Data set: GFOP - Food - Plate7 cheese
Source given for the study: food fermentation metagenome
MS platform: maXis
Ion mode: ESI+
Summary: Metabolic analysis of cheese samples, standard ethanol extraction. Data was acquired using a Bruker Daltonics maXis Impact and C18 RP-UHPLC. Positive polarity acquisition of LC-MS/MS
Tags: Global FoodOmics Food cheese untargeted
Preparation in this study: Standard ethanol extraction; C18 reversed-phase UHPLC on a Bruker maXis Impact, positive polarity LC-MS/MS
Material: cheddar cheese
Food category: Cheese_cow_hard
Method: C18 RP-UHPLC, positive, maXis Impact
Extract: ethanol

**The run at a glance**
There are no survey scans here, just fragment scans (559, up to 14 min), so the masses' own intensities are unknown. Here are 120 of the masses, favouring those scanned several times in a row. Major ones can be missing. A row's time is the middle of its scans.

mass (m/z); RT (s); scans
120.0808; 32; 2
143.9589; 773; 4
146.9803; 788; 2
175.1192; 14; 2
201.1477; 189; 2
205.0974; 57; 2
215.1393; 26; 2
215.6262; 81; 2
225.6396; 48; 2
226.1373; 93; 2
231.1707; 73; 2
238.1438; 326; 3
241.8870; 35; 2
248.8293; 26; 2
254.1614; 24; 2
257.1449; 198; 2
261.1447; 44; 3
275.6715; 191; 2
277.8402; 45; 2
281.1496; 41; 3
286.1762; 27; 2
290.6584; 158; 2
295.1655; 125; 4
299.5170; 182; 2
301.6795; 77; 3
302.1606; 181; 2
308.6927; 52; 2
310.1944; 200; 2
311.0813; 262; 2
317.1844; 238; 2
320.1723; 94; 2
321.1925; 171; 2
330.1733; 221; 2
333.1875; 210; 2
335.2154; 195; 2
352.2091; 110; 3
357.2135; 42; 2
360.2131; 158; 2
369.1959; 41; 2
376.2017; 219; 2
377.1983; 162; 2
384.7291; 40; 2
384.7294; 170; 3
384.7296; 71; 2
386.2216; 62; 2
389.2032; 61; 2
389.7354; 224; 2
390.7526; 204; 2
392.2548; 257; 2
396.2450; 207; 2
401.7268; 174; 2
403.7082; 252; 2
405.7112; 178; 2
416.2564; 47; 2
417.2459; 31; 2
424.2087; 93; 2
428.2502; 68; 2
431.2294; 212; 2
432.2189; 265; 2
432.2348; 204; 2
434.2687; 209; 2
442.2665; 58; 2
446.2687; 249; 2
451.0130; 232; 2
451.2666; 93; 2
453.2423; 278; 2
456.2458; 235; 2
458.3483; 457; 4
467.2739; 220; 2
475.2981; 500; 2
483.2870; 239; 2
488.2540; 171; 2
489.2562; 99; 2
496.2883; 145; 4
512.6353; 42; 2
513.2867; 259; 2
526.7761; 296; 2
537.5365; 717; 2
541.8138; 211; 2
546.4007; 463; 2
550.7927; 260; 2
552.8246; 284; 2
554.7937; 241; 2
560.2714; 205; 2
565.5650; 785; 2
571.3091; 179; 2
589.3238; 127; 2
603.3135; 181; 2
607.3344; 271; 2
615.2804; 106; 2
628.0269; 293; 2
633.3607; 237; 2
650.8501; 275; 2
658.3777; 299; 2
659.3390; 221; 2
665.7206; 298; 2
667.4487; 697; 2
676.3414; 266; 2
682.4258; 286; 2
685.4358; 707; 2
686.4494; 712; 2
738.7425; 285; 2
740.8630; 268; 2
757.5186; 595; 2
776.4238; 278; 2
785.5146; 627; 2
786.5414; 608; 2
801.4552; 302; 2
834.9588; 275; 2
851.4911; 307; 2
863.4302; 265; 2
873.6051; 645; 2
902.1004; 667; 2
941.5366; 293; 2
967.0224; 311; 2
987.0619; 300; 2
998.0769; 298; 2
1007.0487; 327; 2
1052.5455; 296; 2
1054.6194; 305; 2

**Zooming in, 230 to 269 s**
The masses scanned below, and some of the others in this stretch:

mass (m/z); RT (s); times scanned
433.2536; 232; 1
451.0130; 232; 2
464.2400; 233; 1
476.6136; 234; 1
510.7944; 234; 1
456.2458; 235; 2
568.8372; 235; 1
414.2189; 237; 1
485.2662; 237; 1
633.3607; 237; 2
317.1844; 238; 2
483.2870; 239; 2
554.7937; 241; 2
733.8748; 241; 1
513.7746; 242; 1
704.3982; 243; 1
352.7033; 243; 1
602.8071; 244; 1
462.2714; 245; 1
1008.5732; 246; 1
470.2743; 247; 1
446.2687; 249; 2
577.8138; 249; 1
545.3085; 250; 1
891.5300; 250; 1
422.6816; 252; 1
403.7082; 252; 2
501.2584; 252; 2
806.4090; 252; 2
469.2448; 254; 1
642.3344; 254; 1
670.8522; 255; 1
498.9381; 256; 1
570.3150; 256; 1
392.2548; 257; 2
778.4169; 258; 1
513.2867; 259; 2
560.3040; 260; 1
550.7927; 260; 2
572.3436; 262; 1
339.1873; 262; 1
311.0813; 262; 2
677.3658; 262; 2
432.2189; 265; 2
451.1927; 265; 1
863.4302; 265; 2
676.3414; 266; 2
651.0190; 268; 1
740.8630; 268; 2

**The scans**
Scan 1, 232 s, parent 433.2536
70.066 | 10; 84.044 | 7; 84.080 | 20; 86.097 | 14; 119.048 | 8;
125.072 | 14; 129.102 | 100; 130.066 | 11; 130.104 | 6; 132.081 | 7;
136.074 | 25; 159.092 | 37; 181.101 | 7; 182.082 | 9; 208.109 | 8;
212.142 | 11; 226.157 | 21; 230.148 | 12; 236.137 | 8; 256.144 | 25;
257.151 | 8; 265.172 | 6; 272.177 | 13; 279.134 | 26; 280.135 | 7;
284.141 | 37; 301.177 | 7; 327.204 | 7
Low-mass fragments fit 159.092 C10H11N2+, 132.081 C9H10N+, 129.102 C6H13N2O+, 125.072 C6H9N2O+, 86.097 C5H12N+, 84.044 C4H6NO+.

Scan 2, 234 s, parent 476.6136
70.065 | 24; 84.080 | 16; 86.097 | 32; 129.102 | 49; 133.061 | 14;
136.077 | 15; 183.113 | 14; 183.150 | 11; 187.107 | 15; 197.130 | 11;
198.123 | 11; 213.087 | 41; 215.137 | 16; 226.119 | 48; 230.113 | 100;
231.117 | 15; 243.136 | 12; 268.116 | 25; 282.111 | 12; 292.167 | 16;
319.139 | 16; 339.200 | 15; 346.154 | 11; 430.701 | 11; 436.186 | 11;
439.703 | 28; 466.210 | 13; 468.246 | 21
Low-mass fragments fit 129.102 C6H13N2O+, 86.097 C5H12N+, 70.065 C4H8N+.

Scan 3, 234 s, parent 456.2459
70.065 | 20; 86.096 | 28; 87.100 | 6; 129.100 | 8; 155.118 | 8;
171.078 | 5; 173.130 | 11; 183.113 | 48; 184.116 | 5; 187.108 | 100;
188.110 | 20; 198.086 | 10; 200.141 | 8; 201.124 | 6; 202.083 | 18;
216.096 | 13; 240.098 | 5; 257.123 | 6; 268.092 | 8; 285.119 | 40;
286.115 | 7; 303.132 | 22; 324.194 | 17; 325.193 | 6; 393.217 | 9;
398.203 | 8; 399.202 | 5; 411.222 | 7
Ion formula probably C20H34N5O7+.
Annotated peaks:
70.065 = C4H8N+
86.096 = C5H12N+
155.118 = C8H15N2O+
183.113 = C9H15N2O2+
187.108 = C8H15N2O3+
201.124 = C9H17N2O3+
202.083 = C7H12N3O4+
240.098 = C10H14N3O4+
285.119 = C11H17N4O5+
286.115 = C10H16N5O5+
303.132 = C13H21NO7+•
398.203 = C17H28N5O6+ loss of C3H6O

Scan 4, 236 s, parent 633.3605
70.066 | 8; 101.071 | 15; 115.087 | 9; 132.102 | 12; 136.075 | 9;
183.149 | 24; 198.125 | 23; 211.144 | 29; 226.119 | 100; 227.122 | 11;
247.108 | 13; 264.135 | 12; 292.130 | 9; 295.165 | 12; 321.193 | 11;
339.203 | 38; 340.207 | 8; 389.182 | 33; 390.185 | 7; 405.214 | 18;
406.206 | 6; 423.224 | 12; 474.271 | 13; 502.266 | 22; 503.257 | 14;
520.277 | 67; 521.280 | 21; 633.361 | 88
Ion C31H49N6O8+, likely [M+H]+ of C31H48N6O8; structure open.
Candidates for C31H48N6O8 [M+H]+, with the chance of each:
CC(C)CC(N)C(=O)N1CCCC1C(=O)NC(CCC(N)=O)C(=O)NC(Cc1ccc(O)cc1)C(=O)NC(CC(C)C)C(=O)O 0.13
CCC(C)C(N)C(=O)N1CCCC1C(=O)NC(CCC(N)=O)C(=O)NC(Cc1ccc(O)cc1)C(=O)NC(C(=O)O)C(C)CC (in silico) 0.07
CCC(C)C(N)C(=O)N1CCCC1C(=O)NC(CCC(N)=O)C(=O)NC(Cc1ccc(O)cc1)C(=O)NC(CC(C)C)C(=O)O (in silico) 0.04
something else 0.76
Annotated peaks:
101.071 = C4H9N2O+
115.087 = C5H11N2O+
132.102 = C6H14NO2+
136.075 = C8H10NO+
183.149 = C10H19N2O+
198.125 = C9H16N3O2+
211.144 = C11H19N2O2+
226.119 = C10H16N3O3+
247.108 = C13H15N2O3+
264.135 = C13H18N3O3+
292.130 = C14H18N3O4+
295.165 = C15H23N2O4+
321.193 = C16H25N4O3+
339.203 = C16H27N4O4+
389.182 = C19H25N4O5+
405.214 = C20H29N4O5+
423.224 = C20H31N4O6+
474.271 = C24H36N5O5+
502.266 = C25H36N5O6+
520.277 = C25H38N5O7+
633.361 = C31H49N6O8+ precursor

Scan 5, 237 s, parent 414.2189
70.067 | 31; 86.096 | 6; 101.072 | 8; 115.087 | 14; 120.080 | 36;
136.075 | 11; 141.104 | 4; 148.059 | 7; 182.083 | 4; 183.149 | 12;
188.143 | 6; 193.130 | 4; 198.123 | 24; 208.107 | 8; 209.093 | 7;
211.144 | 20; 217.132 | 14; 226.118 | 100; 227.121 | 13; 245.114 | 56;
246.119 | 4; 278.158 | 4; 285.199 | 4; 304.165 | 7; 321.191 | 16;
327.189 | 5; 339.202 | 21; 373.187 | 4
Low-mass fragments fit 120.080 C8H10N+, 115.087 C5H11N2O+, 86.096 C5H12N+.

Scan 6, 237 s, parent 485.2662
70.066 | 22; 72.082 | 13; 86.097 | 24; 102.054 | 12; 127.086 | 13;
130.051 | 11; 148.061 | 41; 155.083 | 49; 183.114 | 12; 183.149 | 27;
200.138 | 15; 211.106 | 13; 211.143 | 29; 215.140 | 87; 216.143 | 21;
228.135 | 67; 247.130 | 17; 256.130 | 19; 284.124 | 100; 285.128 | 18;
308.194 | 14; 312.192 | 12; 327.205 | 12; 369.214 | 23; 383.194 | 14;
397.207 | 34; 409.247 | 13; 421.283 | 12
Low-mass fragments fit 148.061 C5H10NO4+, 127.086 C6H11N2O+, 86.097 C5H12N+, 70.066 C4H8N+.

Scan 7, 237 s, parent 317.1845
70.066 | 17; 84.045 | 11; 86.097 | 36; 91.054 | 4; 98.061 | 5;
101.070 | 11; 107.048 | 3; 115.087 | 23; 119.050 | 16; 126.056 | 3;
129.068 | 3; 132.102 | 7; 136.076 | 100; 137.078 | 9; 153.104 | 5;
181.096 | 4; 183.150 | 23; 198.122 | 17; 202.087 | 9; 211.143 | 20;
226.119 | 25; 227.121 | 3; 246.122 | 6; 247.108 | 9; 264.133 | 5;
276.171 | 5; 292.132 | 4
Low-mass fragments fit 136.076 C8H10NO+, 132.102 C6H14NO2+, 86.097 C5H12N+, 84.045 C4H6NO+.

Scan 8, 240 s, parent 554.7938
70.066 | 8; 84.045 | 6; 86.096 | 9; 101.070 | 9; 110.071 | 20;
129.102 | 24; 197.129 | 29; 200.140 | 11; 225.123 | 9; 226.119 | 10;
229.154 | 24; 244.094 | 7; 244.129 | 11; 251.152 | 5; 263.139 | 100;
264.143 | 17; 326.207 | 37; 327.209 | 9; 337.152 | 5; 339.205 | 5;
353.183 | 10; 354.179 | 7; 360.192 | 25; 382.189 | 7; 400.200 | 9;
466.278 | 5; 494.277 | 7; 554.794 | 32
Low-mass fragments fit 129.102 C6H13N2O+, 110.071 C5H8N3+, 86.096 C5H12N+.

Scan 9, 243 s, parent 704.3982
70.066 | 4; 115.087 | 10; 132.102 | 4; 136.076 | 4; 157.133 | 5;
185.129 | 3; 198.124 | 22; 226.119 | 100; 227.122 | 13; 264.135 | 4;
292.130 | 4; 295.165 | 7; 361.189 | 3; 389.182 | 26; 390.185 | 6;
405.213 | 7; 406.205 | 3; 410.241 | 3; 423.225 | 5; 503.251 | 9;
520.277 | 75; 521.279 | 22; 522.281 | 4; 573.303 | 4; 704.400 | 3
Ion C34H54N7O9+, likely [M+H]+ of C34H53N7O9; structure open.
Annotated peaks:
70.066 = C4H8N+
115.087 = C5H11N2O+
132.102 = C6H14NO2+
157.133 = C8H17N2O+
198.124 = C9H16N3O2+
226.119 = C10H16N3O3+
295.165 = C15H23N2O4+
389.182 = C19H25N4O5+
423.225 = C20H31N4O6+
503.251 = C25H35N4O7+
520.277 = C25H38N5O7+
573.303 = C28H41N6O7+
704.400 = C34H54N7O9+ precursor

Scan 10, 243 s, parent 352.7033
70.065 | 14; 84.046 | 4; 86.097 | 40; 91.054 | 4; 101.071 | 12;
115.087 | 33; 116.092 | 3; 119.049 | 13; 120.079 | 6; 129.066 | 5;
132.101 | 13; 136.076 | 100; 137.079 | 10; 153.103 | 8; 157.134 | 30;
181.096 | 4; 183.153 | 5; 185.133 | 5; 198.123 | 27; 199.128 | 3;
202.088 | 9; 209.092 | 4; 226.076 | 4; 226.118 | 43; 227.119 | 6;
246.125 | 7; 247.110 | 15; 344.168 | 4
Low-mass fragments fit 136.076 C8H10NO+, 115.087 C5H11N2O+, 101.071 C4H9N2O+, 70.065 C4H8N+.

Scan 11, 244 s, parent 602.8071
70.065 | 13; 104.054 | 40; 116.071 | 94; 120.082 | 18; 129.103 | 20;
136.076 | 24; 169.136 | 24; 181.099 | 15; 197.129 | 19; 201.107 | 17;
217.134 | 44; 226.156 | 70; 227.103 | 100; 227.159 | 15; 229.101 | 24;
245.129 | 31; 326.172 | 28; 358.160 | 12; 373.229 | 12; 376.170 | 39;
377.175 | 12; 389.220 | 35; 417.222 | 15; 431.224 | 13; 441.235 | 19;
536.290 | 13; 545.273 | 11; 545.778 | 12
Low-mass fragments fit 136.076 C8H10NO+, 129.103 C6H13N2O+, 116.071 C5H10NO2+, 70.065 C4H8N+.

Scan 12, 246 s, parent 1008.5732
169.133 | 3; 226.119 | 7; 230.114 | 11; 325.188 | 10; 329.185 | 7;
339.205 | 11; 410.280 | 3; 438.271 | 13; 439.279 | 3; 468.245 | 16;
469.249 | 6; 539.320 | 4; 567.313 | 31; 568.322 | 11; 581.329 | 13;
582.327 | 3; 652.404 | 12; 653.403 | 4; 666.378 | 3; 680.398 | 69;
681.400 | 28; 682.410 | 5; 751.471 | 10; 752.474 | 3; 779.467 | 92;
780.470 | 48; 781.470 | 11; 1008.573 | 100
[M+H]+ of C46H77N11O14; a weak lead is CCC(C)C(NC(=O)C(CCC(=O)O)NC(=O)C(CC(C)C)NC(=O)C(CCC(N)=O)NC(=O)C1CCCN1C(=O)C(N)C(C)C)C(=O)NC(C(=O)N1CCCC1C(=O)NC(CC(N)=O)C(=O)O)C(C)C or something close to it.
Annotated peaks:
226.119 = C10H16N3O3+
339.205 = C17H23N8+
1008.573 = C46H78N11O14+ precursor

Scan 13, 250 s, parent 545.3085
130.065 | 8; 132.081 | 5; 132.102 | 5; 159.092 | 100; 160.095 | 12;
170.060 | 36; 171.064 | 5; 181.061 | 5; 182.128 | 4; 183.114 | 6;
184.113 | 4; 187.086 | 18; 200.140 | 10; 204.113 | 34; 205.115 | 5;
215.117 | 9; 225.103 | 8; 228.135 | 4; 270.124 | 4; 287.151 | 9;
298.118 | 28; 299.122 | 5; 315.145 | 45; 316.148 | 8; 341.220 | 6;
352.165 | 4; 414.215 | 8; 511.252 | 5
Ion C27H41N6O6+, likely [M+H]+ of C27H40N6O6; structure open.
Candidates for C27H40N6O6 [M+H]+, with the chance of each:
CC(C)CC(NC(=O)C(NC(=O)C(CCC(N)=O)NC(=O)C(N)Cc1c[nH]c2ccccc12)C(C)C)C(=O)O (in silico) 0.12
CCC(C)C(NC(=O)C(NC(=O)C(CCC(N)=O)NC(=O)C(N)Cc1c[nH]c2ccccc12)C(C)C)C(=O)O (in silico) 0.07
something else 0.81
Annotated peaks:
130.065 = C9H8N+
132.081 = C9H10N+
132.102 = C6H14NO2+
159.092 = C10H11N2+
170.060 = C11H8NO+
181.061 = C8H9N2O3+
182.128 = C9H16N3O+
183.114 = C9H15N2O2+
187.086 = C11H11N2O+
200.140 = C9H18N3O2+
204.113 = C11H14N3O+
215.117 = C13H15N2O+
225.103 = C14H13N2O+
287.151 = C15H19N4O2+
298.118 = C16H16N3O3+
315.145 = C16H19N4O3+

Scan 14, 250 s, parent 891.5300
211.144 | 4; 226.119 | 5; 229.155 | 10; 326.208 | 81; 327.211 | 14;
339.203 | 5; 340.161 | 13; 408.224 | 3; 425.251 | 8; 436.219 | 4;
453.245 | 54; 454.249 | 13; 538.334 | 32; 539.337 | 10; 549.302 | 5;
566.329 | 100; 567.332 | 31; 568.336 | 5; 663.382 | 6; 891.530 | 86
[M+H]+ of C42H70N10O11; a weak lead is CCC(C)C(NC(=O)C(CC(N)=O)NC(=O)C(CCC(N)=O)NC(=O)C1CCCN1C(=O)C(N)CC(C)C)C(=O)N1CCCC1C(=O)N1CCCC1C(=O)NC(CC(C)C)C(=O)O or something close to it.
Candidates for C42H70N10O11 [M+H]+, with the chance of each:
CCC(C)C(NC(=O)C(CC(N)=O)NC(=O)C(CCC(N)=O)NC(=O)C1CCCN1C(=O)C(N)CC(C)C)C(=O)N1CCCC1C(=O)N1CCCC1C(=O)NC(CC(C)C)C(=O)O 0.13
something else 0.87
Annotated peaks:
226.119 = C10H16N3O3+
229.155 = C11H21N2O3+
326.208 = C16H28N3O4+
663.382 = C31H51N8O8+
891.530 = C42H71N10O11+ precursor

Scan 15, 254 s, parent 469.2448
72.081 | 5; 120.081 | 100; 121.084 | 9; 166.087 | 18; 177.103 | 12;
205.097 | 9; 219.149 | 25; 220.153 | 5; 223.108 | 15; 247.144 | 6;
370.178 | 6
Level 3: related to the [M+H]+ ion of PheGlyGlyPhe, NC(Cc1ccccc1)C(=O)NCC(=O)NCC(=O)NC(Cc1ccccc1)C(=O)O, with +C3H6 (+42.0470 Da). Likely C25H32N4O5, observed as [M+H]+. The scaffold is a hypothesis.
Annotated peaks:
120.081 = C8H10N+
166.087 = C9H12NO2+
177.103 = C10H13N2O+
205.097 = C11H13N2O2+
219.149 = C13H19N2O+
223.108 = C11H15N2O3+
247.144 = C14H19N2O2+

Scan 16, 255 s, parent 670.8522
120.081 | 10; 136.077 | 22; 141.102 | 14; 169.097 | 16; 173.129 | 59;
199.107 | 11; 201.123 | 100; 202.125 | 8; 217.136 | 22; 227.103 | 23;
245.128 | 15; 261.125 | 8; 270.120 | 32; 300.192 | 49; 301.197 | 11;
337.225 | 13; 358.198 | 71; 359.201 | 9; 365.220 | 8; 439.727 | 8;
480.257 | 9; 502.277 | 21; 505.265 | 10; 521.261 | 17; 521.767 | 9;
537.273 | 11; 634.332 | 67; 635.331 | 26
Low-mass fragments fit 173.129 C8H17N2O2+, 169.097 C8H13N2O2+, 141.102 C7H13N2O+, 120.081 C8H10N+.

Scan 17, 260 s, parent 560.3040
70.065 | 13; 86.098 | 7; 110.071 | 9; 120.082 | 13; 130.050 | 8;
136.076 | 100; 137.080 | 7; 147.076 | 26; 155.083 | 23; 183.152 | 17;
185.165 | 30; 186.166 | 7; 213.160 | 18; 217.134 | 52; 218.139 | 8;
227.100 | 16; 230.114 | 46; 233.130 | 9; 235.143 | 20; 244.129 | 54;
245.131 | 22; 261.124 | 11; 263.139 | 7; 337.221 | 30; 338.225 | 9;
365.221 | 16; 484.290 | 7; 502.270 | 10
Low-mass fragments fit 136.076 C8H10NO+, 130.050 C5H8NO3+, 110.071 C5H8N3+, 70.065 C4H8N+.

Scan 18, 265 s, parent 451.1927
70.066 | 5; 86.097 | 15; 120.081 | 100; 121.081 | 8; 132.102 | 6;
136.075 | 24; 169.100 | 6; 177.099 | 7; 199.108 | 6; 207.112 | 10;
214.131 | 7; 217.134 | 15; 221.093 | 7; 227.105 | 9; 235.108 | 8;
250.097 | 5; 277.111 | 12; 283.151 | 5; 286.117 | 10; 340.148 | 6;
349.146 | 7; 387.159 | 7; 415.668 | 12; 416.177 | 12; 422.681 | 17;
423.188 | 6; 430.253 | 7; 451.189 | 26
Low-mass fragments fit 132.102 C6H14NO2+, 120.081 C8H10N+, 86.097 C5H12N+.

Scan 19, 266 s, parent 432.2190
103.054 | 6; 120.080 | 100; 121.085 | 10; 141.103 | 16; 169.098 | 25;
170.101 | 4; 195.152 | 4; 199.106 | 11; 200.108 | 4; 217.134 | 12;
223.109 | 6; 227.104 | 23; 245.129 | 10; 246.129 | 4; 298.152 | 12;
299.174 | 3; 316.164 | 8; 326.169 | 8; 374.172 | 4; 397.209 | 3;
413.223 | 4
Low-mass fragments fit 169.098 C8H13N2O2+, 141.103 C7H13N2O+, 120.080 C8H10N+.

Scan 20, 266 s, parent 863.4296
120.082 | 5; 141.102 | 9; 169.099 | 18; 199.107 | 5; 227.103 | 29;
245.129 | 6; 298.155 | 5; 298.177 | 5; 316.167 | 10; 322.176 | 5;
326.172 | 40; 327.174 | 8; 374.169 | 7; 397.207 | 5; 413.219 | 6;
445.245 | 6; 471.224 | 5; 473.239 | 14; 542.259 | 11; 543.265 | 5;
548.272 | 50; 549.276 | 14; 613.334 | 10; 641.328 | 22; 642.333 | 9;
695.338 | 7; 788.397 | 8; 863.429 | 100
Ion C43H59N8O11+, likely [M+H]+ of C43H58N8O11; structure open. This scan alone may not settle the call.
Annotated peaks:
141.102 = C7H13N2O+
199.107 = C7H13N5O2+•
227.103 = C10H15N2O4+
245.129 = C14H17N2O2+
298.155 = C17H20N3O2+
322.176 = C16H24N3O4+
548.272 = C26H38N5O8+
641.328 = C32H45N6O8+
788.397 = C41H54N7O9+ loss of C2H5NO2
863.429 = C43H59N8O11+ precursor

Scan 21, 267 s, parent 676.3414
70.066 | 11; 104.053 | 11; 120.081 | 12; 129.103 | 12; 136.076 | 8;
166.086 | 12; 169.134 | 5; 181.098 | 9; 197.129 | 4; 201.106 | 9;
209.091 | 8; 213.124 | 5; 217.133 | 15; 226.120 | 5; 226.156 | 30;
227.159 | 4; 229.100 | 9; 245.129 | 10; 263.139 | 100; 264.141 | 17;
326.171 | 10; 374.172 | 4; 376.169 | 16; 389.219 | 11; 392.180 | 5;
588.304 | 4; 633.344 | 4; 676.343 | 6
Low-mass fragments fit 169.134 C9H17N2O+, 136.076 C8H10NO+, 129.103 C6H13N2O+, 120.081 C8H10N+.

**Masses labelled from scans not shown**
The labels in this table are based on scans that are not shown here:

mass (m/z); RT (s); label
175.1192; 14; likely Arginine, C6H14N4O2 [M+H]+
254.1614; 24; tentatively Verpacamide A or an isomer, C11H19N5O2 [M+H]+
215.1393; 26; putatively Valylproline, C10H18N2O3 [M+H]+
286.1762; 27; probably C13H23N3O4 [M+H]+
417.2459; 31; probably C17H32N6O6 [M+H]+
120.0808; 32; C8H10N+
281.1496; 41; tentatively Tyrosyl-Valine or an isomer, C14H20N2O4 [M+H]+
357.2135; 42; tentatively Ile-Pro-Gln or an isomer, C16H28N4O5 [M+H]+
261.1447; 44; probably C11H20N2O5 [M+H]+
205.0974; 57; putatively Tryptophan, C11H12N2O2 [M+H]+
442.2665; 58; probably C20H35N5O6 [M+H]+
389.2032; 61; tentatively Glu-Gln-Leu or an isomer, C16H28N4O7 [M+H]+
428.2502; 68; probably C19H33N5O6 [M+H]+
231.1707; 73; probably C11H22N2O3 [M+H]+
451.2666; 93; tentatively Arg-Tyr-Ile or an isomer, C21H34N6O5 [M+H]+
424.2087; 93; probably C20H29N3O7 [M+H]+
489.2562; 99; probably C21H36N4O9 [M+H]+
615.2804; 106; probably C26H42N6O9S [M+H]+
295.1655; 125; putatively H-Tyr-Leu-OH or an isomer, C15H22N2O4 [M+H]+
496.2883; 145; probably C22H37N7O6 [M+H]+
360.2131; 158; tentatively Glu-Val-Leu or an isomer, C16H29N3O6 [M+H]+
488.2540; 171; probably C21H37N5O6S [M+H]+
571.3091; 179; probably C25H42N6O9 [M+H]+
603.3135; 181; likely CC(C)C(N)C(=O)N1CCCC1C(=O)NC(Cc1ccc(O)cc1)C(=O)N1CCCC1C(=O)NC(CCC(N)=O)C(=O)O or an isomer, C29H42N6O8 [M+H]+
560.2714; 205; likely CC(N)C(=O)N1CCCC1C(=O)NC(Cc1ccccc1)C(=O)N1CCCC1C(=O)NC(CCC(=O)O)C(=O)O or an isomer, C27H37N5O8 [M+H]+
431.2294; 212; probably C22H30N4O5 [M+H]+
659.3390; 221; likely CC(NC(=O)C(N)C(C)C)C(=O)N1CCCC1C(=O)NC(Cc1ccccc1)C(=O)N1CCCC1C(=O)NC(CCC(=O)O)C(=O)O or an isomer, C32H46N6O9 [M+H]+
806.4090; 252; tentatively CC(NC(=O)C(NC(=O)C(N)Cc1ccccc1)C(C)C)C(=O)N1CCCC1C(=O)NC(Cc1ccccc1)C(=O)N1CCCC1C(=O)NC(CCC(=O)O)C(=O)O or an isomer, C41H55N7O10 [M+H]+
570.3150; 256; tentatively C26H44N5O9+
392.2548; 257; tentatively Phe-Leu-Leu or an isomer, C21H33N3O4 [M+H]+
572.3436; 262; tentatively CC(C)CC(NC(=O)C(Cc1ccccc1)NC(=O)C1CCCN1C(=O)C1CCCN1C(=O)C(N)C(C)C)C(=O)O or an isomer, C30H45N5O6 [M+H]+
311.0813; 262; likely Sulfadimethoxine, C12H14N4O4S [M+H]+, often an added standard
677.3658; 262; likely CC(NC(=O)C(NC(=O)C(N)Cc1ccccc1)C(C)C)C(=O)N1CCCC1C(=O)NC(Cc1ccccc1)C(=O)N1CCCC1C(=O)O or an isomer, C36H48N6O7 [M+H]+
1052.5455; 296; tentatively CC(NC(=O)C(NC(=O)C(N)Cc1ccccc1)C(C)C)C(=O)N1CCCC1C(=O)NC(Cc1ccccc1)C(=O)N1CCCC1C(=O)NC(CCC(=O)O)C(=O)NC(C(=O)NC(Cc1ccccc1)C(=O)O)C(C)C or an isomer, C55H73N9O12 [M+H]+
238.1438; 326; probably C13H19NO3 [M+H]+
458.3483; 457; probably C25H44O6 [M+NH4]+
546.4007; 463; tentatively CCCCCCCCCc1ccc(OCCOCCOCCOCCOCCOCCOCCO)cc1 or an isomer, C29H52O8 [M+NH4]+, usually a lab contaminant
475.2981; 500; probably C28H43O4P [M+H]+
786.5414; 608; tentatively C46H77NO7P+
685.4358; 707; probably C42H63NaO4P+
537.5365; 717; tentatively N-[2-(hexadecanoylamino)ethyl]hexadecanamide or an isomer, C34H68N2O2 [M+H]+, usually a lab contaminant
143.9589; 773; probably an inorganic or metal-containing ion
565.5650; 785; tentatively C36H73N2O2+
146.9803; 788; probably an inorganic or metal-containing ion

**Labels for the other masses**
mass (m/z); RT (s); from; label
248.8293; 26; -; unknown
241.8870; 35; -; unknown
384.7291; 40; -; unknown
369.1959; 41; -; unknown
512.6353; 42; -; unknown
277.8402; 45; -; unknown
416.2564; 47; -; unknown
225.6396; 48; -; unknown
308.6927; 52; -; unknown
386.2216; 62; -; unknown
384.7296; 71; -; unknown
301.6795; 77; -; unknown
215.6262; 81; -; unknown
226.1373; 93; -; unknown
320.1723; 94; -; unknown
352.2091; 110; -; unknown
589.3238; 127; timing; probably [2M+H]+ of the molecule that gives 295.1655 (putatively H-Tyr-Leu-OH or an isomer)
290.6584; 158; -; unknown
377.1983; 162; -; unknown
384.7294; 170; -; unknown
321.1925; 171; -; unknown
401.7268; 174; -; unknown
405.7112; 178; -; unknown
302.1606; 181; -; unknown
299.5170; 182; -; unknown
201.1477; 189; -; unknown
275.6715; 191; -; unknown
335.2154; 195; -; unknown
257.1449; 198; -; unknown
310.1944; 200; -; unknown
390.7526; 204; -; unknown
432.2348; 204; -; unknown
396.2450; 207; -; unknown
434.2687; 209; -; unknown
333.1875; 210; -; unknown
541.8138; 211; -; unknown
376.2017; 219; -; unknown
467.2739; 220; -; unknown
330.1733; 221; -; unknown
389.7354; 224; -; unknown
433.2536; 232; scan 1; unknown
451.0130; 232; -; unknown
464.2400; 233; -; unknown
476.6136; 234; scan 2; unknown
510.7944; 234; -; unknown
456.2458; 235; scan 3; tentatively C20H34N5O7+
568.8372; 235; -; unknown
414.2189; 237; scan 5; unknown
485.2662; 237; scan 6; unknown
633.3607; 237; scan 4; probably C31H48N6O8 [M+H]+
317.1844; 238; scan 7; unknown
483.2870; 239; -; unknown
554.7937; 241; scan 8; unknown
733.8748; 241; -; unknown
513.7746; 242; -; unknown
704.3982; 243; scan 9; probably C34H53N7O9 [M+H]+
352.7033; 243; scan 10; unknown
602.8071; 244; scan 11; unknown
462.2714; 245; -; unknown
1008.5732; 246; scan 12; tentatively CCC(C)C(NC(=O)C(CCC(=O)O)NC(=O)C(CC(C)C)NC(=O)C(CCC(N)=O)NC(=O)C1CCCN1C(=O)C(N)C(C)C)C(=O)NC(C(=O)N1CCCC1C(=O)NC(CC(N)=O)C(=O)O)C(C)C or an isomer, C46H77N11O14 [M+H]+
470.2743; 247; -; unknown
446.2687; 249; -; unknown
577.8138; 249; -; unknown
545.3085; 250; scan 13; probably C27H40N6O6 [M+H]+
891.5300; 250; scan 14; tentatively CCC(C)C(NC(=O)C(CC(N)=O)NC(=O)C(CCC(N)=O)NC(=O)C1CCCN1C(=O)C(N)CC(C)C)C(=O)N1CCCC1C(=O)N1CCCC1C(=O)NC(CC(C)C)C(=O)O or an isomer, C42H70N10O11 [M+H]+
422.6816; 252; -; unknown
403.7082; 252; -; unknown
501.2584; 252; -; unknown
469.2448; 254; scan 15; probably C25H32N4O5 [M+H]+
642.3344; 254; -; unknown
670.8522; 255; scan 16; unknown
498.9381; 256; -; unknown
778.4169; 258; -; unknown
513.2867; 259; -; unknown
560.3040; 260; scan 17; unknown
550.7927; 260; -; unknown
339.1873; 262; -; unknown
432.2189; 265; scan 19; unknown
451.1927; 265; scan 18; unknown
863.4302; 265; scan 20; probably C43H58N8O11 [M+H]+
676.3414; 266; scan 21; unknown
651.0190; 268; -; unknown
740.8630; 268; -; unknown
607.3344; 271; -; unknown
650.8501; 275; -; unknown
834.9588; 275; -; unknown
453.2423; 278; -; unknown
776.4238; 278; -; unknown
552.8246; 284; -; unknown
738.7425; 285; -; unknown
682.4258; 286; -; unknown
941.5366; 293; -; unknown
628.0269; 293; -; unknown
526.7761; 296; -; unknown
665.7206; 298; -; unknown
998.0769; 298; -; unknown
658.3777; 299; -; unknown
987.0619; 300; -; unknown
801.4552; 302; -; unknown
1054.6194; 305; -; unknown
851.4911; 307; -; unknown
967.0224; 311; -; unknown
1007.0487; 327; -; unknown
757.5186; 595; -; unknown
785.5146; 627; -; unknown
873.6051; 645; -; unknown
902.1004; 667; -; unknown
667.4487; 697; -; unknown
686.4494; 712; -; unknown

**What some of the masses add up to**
- At 125 s, 2 masses probably come from one molecule, putatively H-Tyr-Leu-OH or an isomer (C15H22N2O4): 295.1655 [M+H]+ and 589.3238 [2M+H]+.